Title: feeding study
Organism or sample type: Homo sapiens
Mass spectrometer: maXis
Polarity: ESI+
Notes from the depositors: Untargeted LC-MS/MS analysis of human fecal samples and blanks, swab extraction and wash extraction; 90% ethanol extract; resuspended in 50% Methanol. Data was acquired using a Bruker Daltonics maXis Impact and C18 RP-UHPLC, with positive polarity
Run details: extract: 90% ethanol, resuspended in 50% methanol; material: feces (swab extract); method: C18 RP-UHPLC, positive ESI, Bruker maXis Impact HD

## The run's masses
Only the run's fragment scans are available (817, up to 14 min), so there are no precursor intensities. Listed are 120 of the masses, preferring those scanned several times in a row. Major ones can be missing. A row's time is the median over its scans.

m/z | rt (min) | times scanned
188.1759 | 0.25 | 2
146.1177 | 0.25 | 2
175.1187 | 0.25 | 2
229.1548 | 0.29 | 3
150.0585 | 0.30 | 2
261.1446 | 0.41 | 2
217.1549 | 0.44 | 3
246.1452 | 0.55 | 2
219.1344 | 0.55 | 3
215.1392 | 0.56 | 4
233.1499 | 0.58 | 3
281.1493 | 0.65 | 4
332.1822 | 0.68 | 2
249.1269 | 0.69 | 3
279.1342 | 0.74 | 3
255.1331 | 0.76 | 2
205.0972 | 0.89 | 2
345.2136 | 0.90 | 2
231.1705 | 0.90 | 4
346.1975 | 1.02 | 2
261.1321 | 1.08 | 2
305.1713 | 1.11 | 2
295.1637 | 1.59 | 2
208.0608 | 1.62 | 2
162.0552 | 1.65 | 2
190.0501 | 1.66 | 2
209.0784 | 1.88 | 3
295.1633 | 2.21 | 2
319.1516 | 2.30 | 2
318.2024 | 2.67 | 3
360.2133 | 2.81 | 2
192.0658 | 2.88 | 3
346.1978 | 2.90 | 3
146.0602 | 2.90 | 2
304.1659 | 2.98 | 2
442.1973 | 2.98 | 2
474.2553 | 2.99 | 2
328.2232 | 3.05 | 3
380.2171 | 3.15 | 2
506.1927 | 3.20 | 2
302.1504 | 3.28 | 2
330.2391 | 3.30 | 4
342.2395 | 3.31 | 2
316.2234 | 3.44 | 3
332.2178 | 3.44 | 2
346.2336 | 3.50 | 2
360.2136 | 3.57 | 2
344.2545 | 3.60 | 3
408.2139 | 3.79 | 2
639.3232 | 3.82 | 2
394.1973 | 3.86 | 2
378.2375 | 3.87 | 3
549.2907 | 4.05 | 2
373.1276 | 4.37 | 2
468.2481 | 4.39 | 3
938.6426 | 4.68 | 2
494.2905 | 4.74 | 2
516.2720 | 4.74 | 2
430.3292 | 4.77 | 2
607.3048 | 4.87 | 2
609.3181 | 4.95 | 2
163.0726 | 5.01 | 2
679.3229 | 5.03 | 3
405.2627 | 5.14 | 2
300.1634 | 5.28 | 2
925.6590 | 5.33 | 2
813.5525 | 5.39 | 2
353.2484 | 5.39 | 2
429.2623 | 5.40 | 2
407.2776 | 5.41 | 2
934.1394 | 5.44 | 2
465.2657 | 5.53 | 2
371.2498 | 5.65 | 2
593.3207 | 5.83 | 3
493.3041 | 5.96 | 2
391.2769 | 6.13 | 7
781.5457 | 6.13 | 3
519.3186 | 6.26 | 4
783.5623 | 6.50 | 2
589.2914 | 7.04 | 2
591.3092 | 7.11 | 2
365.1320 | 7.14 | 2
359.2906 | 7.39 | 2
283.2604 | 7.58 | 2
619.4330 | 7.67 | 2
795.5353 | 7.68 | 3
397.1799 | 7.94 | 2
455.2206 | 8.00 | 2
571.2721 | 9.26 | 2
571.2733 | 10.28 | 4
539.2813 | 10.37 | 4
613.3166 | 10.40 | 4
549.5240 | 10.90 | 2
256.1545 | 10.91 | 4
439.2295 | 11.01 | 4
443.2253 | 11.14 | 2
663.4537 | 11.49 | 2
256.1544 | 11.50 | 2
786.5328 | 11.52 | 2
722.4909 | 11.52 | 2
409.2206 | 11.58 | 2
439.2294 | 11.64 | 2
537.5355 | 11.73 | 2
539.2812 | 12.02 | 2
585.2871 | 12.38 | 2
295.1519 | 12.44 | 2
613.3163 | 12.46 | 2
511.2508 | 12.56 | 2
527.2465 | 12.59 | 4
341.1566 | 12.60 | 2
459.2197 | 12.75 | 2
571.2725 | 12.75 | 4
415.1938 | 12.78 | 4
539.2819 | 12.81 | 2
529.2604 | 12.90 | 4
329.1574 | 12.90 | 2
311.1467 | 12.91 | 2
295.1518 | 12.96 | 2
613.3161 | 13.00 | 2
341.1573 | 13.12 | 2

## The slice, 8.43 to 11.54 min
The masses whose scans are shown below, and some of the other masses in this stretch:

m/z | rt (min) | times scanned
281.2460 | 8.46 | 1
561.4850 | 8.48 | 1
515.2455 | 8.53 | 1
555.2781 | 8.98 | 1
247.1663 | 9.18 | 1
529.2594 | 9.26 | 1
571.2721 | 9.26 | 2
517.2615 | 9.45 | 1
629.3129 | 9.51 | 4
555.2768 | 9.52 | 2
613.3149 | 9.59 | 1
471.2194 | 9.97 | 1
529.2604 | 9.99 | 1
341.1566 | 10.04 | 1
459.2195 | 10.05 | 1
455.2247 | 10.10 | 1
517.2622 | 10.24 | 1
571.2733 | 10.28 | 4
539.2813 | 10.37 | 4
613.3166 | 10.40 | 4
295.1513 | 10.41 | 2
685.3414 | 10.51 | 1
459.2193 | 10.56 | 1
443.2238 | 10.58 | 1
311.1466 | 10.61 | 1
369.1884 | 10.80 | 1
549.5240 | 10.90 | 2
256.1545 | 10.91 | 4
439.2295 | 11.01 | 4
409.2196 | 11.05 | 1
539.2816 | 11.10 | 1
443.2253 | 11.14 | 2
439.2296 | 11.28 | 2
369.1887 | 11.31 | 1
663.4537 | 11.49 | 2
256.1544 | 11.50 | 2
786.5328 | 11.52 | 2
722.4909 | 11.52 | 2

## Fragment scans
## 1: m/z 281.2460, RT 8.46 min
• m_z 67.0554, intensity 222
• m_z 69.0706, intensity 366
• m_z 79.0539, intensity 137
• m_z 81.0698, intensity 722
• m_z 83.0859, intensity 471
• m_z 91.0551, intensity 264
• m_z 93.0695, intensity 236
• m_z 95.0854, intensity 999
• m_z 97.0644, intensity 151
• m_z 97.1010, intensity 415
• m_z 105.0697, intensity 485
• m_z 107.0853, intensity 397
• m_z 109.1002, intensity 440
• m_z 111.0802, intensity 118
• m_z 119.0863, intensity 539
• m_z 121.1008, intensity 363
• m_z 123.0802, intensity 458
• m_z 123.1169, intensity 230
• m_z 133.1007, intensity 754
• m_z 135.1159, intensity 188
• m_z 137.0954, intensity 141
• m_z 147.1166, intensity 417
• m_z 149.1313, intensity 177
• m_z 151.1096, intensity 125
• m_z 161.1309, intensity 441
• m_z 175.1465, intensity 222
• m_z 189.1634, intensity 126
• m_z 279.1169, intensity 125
A weak lead: FA 18:1;O, C18H34O3, [M+H-H2O]+.
Peak assignments: 147.1166 C11H15+ | 137.0954 C9H13O+ | 133.1007 C10H13+ | 123.1169 C9H15+ | 121.1008 C9H13+ | 119.0863 C9H11+ | 111.0802 C7H11O+ | 107.0853 C8H11+ | 105.0697 C8H9+ | 97.1010 C7H13+ | 97.0644 C6H9O+ | 95.0854 C7H11+ | 93.0695 C7H9+ | 91.0551 C7H7+ | 83.0859 C6H11+ | 81.0698 C6H9+ | 79.0539 C6H7+ | 69.0706 C5H9+

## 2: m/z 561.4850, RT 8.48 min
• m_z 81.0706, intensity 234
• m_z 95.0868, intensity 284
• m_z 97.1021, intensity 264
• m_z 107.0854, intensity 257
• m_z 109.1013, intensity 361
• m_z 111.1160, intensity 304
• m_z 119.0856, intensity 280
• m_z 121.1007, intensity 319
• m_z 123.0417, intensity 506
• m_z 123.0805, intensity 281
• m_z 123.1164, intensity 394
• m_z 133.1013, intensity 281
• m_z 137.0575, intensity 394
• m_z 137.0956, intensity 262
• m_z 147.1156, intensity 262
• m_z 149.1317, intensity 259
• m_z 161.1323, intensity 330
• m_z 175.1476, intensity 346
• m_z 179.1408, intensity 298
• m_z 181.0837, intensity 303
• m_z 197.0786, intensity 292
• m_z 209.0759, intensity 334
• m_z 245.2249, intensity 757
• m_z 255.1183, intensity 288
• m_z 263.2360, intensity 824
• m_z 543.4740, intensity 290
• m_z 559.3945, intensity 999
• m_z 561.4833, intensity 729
Mass differences fit H2O to 543.4740. Fragments with one fitting formula: 161.1323 C12H17+, 133.1013 C10H13+, 123.1164 C9H15+, 121.1007 C9H13+, 119.0856 C9H11+, 109.1013 C8H13+, 107.0854 C8H11+, 97.1021 C7H13+, 81.0706 C6H9+.

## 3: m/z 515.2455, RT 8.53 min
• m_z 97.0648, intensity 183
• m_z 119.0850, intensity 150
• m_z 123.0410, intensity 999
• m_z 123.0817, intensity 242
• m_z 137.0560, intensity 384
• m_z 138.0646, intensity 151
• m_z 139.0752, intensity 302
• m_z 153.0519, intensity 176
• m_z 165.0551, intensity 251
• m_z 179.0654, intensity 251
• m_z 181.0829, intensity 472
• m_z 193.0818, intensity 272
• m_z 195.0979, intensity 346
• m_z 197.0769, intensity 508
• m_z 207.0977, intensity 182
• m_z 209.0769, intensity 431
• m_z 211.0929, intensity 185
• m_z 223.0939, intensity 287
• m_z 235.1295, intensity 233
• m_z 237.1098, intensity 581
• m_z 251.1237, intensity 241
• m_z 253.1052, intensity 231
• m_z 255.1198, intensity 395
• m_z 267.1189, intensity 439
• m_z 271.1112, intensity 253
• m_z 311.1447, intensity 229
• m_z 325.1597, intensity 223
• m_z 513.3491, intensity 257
Tentative composition C21H35N6O9+. The call may need more than this one scan.
Peak assignments: 311.1447 C11H23N2O8+ | 253.1052 C9H13N6O3+ | 251.1237 C9H19N2O6+ | 237.1098 C9H13N6O2+ | 207.0977 C7H15N2O5+ | 197.0769 C5H13N2O6+ | 195.0979 C6H15N2O5+ | 193.0818 C6H13N2O5+ | 165.0551 C9H9O3+ | 139.0752 C8H11O2+ | 137.0560 C3H9N2O4+ | 119.0850 C9H11+ | 97.0648 C6H9O+

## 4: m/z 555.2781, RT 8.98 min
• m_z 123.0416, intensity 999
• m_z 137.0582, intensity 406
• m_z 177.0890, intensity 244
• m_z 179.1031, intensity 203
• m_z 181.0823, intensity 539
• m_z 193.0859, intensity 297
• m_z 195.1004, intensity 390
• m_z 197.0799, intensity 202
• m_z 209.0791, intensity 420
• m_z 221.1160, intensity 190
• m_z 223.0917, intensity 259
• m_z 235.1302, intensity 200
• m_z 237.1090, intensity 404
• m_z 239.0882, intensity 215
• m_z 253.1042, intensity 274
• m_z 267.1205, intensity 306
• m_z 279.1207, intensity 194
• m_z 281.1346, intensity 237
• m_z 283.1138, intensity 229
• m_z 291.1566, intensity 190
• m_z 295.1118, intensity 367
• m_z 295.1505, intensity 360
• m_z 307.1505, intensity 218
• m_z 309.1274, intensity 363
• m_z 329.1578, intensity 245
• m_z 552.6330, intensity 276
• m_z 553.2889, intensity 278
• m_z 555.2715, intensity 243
Unknown.

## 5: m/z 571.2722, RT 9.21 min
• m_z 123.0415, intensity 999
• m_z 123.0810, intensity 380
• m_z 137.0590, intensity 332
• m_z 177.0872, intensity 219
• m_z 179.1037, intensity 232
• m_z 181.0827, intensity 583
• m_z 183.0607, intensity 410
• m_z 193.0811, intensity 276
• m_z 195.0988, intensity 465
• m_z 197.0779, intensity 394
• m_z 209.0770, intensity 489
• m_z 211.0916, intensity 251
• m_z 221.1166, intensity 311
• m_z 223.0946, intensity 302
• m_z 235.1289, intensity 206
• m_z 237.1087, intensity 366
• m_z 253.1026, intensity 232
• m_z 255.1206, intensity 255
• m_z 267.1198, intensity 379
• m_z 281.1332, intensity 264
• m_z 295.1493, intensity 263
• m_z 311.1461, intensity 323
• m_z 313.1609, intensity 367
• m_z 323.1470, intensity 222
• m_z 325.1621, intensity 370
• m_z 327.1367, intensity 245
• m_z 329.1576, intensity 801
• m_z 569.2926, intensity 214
Unassigned.

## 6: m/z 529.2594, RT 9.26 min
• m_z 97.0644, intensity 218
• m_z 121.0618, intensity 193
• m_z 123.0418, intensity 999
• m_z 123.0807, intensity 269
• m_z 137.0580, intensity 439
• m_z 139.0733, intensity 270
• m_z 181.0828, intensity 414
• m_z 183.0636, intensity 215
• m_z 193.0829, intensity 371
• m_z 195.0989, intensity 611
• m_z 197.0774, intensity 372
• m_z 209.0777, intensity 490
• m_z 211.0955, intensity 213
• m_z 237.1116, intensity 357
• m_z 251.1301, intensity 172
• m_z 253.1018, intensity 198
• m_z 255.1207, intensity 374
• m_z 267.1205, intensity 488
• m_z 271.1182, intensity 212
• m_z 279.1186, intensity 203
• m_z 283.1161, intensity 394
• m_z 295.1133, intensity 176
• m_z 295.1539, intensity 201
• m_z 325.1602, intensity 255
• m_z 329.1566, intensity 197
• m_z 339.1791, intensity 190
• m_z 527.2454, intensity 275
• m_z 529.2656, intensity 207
No confident match or formula.

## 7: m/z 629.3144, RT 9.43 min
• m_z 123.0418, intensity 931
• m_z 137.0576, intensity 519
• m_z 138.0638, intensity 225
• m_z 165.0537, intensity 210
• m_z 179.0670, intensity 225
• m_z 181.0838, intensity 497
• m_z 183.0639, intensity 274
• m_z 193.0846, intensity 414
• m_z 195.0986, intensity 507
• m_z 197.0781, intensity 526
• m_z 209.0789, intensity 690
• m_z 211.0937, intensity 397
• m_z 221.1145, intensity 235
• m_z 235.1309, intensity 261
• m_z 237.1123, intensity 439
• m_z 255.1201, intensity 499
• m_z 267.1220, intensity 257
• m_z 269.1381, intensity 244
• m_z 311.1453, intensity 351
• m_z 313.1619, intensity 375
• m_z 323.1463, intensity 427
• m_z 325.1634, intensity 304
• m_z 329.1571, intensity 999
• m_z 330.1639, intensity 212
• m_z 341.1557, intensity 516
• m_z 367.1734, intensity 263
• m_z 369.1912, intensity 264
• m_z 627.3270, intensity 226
Tentative formulas, best first: C29H50NaO13+, score 0.25.

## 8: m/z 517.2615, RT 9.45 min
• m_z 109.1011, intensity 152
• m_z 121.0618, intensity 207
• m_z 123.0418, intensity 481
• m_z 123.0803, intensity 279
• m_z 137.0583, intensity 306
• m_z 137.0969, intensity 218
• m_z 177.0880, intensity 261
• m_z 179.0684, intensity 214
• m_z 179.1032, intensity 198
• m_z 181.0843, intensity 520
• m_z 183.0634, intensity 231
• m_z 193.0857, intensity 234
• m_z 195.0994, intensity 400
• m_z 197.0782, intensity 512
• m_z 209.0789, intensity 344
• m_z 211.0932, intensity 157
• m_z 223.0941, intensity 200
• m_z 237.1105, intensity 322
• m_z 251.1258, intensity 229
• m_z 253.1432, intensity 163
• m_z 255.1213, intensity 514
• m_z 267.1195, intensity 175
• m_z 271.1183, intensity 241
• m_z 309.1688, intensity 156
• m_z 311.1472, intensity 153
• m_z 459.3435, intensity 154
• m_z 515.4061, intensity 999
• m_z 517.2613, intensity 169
Fragments with one fitting formula: 137.0969 C9H13O+, 109.1011 C8H13+.

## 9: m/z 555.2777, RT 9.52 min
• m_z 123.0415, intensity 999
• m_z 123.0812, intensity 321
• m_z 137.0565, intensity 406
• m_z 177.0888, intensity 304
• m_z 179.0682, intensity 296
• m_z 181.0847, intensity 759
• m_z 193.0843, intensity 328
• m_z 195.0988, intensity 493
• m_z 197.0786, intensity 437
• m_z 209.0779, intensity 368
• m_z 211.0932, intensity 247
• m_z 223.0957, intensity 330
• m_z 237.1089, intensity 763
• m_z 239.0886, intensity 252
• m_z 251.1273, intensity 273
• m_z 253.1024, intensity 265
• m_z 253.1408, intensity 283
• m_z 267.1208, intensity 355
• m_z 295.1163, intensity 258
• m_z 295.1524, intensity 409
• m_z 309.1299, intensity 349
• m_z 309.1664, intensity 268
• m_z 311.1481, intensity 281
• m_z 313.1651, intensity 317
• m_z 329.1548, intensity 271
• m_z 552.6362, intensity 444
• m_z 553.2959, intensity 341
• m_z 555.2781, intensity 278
Unknown.

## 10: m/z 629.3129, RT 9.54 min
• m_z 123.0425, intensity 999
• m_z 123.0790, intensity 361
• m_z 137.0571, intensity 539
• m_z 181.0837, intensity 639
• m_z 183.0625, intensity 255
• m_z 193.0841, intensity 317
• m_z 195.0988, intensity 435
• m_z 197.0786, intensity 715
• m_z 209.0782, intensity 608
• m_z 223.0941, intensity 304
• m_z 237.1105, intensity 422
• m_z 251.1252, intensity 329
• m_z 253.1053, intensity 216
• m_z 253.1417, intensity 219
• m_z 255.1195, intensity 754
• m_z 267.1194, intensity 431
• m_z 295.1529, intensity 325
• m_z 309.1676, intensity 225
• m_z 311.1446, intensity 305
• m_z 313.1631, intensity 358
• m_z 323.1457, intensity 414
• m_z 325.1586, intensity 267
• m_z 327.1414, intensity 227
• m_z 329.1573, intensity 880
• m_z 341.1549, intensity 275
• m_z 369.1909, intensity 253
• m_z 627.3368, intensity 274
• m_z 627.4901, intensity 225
Tentative formulas, best first: C29H50NaO13+, score 0.13.

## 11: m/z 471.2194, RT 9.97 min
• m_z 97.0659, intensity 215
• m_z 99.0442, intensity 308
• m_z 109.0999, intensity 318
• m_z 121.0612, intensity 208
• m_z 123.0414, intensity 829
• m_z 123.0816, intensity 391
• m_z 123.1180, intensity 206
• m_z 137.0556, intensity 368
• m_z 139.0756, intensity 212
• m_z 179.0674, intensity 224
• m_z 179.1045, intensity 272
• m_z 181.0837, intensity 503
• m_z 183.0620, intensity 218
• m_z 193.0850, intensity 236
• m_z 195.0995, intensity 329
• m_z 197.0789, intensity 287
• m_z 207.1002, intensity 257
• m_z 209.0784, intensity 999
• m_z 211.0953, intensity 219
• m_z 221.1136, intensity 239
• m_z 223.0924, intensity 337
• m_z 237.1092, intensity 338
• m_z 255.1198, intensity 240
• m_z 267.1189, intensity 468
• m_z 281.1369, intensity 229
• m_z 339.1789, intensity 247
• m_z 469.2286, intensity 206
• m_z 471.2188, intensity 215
Mass differences fit C5H8O4 to 339.1789. Fragments with one fitting formula: 99.0442 C5H7O2+.

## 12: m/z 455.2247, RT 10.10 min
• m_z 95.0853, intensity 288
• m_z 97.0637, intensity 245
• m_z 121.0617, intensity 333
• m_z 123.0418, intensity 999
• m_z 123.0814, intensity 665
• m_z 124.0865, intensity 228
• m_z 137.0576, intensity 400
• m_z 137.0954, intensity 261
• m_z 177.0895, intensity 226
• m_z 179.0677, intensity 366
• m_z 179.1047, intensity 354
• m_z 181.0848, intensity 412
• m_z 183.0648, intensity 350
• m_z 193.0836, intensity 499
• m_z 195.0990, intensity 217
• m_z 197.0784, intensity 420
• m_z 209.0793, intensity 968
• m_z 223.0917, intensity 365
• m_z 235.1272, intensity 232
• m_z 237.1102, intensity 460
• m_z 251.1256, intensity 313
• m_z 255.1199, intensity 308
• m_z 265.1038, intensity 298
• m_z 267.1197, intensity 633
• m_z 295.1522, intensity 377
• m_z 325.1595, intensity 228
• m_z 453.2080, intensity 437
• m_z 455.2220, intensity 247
Likely formula C21H36O9 ([M+Na]+, ion C21H36NaO9+). A better scan would help confirm this.
Peak assignments: 455.2220 C21H36NaO9+ precursor | 295.1522 C14H24NaO5+ | 267.1197 C12H20NaO5+ | 265.1038 C12H18NaO5+ | 255.1199 C11H20NaO5+ | 251.1256 C12H20NaO4+ | 237.1102 C11H18NaO4+ | 197.0784 C8H14NaO4+ | 195.0990 C9H16NaO3+ | 193.0836 C9H14NaO3+ | 183.0648 C9H11O4+ | 179.1047 C9H16NaO2+ | 179.0677 C8H12NaO3+ | 177.0895 C9H14NaO2+ | 137.0954 C9H13O+ | 137.0576 C6H10NaO2+ | 121.0617 C6H10NaO+ | 95.0853 C7H11+

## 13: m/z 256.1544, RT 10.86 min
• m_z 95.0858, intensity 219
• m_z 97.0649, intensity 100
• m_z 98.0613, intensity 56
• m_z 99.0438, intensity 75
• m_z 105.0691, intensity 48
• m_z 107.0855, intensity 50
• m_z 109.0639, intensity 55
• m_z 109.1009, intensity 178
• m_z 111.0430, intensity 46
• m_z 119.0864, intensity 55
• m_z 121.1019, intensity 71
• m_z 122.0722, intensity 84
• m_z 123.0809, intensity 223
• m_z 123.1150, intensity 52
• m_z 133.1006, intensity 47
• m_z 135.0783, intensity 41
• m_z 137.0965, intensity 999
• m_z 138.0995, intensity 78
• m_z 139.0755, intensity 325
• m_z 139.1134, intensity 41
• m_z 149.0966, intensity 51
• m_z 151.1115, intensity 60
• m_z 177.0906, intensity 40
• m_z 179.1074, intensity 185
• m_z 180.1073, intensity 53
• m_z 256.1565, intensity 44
Ion formula C13H22NO4+; adduct and structure open.
Peak assignments: 256.1565 C13H22NO4+ precursor | 179.1074 C11H15O2+ | 177.0906 C11H13O2+ | 151.1115 C10H15O+ | 149.0966 C10H13O+ | 139.0755 C8H11O2+ | 137.0965 C9H13O+ | 133.1006 C10H13+ | 121.1019 C9H13+ | 119.0864 C9H11+ | 109.1009 C8H13+ | 107.0855 C8H11+ | 105.0691 C8H9+ | 99.0438 C5H7O2+ | 97.0649 C6H9O+ | 95.0858 C7H11+

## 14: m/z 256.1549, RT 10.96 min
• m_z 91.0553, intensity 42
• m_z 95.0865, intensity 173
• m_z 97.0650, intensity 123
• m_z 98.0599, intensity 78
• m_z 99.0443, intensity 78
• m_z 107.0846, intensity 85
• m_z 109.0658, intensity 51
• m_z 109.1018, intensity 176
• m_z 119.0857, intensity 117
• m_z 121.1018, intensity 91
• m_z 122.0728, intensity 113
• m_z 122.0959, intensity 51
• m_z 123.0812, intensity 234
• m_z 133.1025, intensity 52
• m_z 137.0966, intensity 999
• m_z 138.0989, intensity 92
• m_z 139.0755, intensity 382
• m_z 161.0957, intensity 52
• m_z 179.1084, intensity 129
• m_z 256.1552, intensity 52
Ion formula C13H22NO4+; adduct and structure open.
Peak assignments: 256.1552 C13H22NO4+ precursor | 161.0957 C11H13O+ | 139.0755 C8H11O2+ | 137.0966 C9H13O+ | 122.0959 C8H12N+ | 122.0728 C8H10O+• | 121.1018 C9H13+ | 119.0857 C9H11+ | 109.1018 C8H13+ | 109.0658 C7H9O+ | 99.0443 C5H7O2+ | 98.0599 C5H8NO+ | 97.0650 C6H9O+ | 95.0865 C7H11+

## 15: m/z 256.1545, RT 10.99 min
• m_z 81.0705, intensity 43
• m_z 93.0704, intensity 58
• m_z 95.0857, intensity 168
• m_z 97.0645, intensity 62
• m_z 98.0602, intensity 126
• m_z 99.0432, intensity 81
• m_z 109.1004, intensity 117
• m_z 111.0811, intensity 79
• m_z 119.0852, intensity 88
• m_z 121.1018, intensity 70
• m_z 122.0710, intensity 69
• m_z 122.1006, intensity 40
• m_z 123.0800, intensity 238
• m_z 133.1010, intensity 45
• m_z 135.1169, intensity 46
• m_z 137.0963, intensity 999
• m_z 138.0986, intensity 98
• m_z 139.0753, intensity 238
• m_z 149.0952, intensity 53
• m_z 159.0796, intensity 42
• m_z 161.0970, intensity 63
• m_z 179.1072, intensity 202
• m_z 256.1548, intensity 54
Ion formula C13H22NO4+; adduct and structure open.
Peak assignments: 256.1548 C13H22NO4+ precursor | 179.1072 C11H15O2+ | 161.0970 C11H13O+ | 139.0753 C8H11O2+ | 137.0963 C9H13O+ | 135.1169 C10H15+ | 133.1010 C10H13+ | 121.1018 C9H13+ | 119.0852 C9H11+ | 111.0811 C7H11O+ | 109.1004 C8H13+ | 99.0432 C5H7O2+ | 98.0602 C5H8NO+ | 97.0645 C6H9O+ | 95.0857 C7H11+ | 93.0704 C7H9+ | 81.0705 C6H9+

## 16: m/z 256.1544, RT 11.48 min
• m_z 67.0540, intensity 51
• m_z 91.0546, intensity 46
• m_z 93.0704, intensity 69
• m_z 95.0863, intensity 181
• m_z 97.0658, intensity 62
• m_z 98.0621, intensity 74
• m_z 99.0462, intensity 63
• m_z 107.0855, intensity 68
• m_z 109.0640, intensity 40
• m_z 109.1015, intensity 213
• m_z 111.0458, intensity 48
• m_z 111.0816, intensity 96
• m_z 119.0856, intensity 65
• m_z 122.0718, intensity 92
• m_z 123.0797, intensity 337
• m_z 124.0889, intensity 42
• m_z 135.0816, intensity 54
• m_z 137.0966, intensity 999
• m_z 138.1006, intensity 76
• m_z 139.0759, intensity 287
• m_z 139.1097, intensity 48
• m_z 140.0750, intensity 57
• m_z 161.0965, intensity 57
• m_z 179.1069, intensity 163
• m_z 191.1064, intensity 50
Ion formula C13H22NO4+; adduct and structure open.
Peak assignments: 191.1064 C12H15O2+ | 179.1069 C11H15O2+ | 161.0965 C11H13O+ | 139.0759 C8H11O2+ | 137.0966 C9H13O+ | 135.0816 C9H11O+ | 119.0856 C9H11+ | 109.1015 C8H13+ | 109.0640 C7H9O+ | 107.0855 C8H11+ | 97.0658 C6H9O+ | 95.0863 C7H11+ | 93.0704 C7H9+ | 91.0546 C7H7+ | 67.0540 C5H7+

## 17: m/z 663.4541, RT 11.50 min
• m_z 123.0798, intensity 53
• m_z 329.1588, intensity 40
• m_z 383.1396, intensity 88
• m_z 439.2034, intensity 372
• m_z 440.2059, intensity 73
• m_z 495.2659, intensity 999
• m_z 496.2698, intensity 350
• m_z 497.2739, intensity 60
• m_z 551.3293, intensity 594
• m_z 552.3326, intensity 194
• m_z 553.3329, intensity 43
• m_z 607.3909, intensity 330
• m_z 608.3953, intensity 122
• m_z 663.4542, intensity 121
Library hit: Tris(2,4-di-tert-butylphenyl)phosphate; C42H63O4P; [M+H]+; CC(C)(C)c1cc(C(C)(C)C)ccc1OP(=O)(Oc1ccc(C(C)(C)C)cc1C(C)(C)C)Oc1ccc(C(C)(C)C)cc1C(C)(C)C.
Peak assignments: 663.4542 C42H64O4P+ precursor | 607.3909 C38H56O4P+ | 551.3293 C34H48O4P+ | 495.2659 C30H40O4P+ | 439.2034 C26H32O4P+ | 383.1396 C22H24O4P+

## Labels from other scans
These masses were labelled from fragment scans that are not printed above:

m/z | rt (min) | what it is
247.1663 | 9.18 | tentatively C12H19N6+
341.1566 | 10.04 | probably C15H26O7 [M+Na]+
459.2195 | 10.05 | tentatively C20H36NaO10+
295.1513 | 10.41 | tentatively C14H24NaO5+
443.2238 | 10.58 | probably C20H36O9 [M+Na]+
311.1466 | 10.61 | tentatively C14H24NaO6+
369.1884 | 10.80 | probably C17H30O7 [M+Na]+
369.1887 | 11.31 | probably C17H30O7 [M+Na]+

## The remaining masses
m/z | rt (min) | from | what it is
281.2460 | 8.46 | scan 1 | tentatively FA 18:1;O, C18H34O3 [M+H-H2O]+
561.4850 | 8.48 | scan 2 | unlabelled
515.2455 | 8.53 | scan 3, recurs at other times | tentatively C21H35N6O9+ (perhaps background, or a peak's tail)
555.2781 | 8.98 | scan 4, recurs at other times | unlabelled (perhaps background, or a peak's tail)
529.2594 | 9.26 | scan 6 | unlabelled
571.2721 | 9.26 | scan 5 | unlabelled
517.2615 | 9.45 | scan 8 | unlabelled
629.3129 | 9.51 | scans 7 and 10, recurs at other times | unlabelled (perhaps background, or a peak's tail)
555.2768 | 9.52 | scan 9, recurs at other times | unlabelled (perhaps background, or a peak's tail)
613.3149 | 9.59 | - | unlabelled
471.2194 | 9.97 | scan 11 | unlabelled
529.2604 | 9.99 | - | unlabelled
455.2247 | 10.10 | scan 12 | probably C21H36O9 [M+Na]+
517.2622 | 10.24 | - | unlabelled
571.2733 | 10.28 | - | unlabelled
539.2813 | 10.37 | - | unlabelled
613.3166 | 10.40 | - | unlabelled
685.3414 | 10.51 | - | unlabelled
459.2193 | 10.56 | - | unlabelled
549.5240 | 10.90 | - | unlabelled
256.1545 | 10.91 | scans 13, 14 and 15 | C13H22NO4+
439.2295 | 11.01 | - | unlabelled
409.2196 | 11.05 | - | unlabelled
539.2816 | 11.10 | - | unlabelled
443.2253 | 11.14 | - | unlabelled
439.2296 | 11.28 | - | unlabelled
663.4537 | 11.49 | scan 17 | putatively Tris(2,4-di-tert-butylphenyl)phosphate, C42H63O4P [M+H]+, usually a lab contaminant
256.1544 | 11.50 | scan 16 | C13H22NO4+
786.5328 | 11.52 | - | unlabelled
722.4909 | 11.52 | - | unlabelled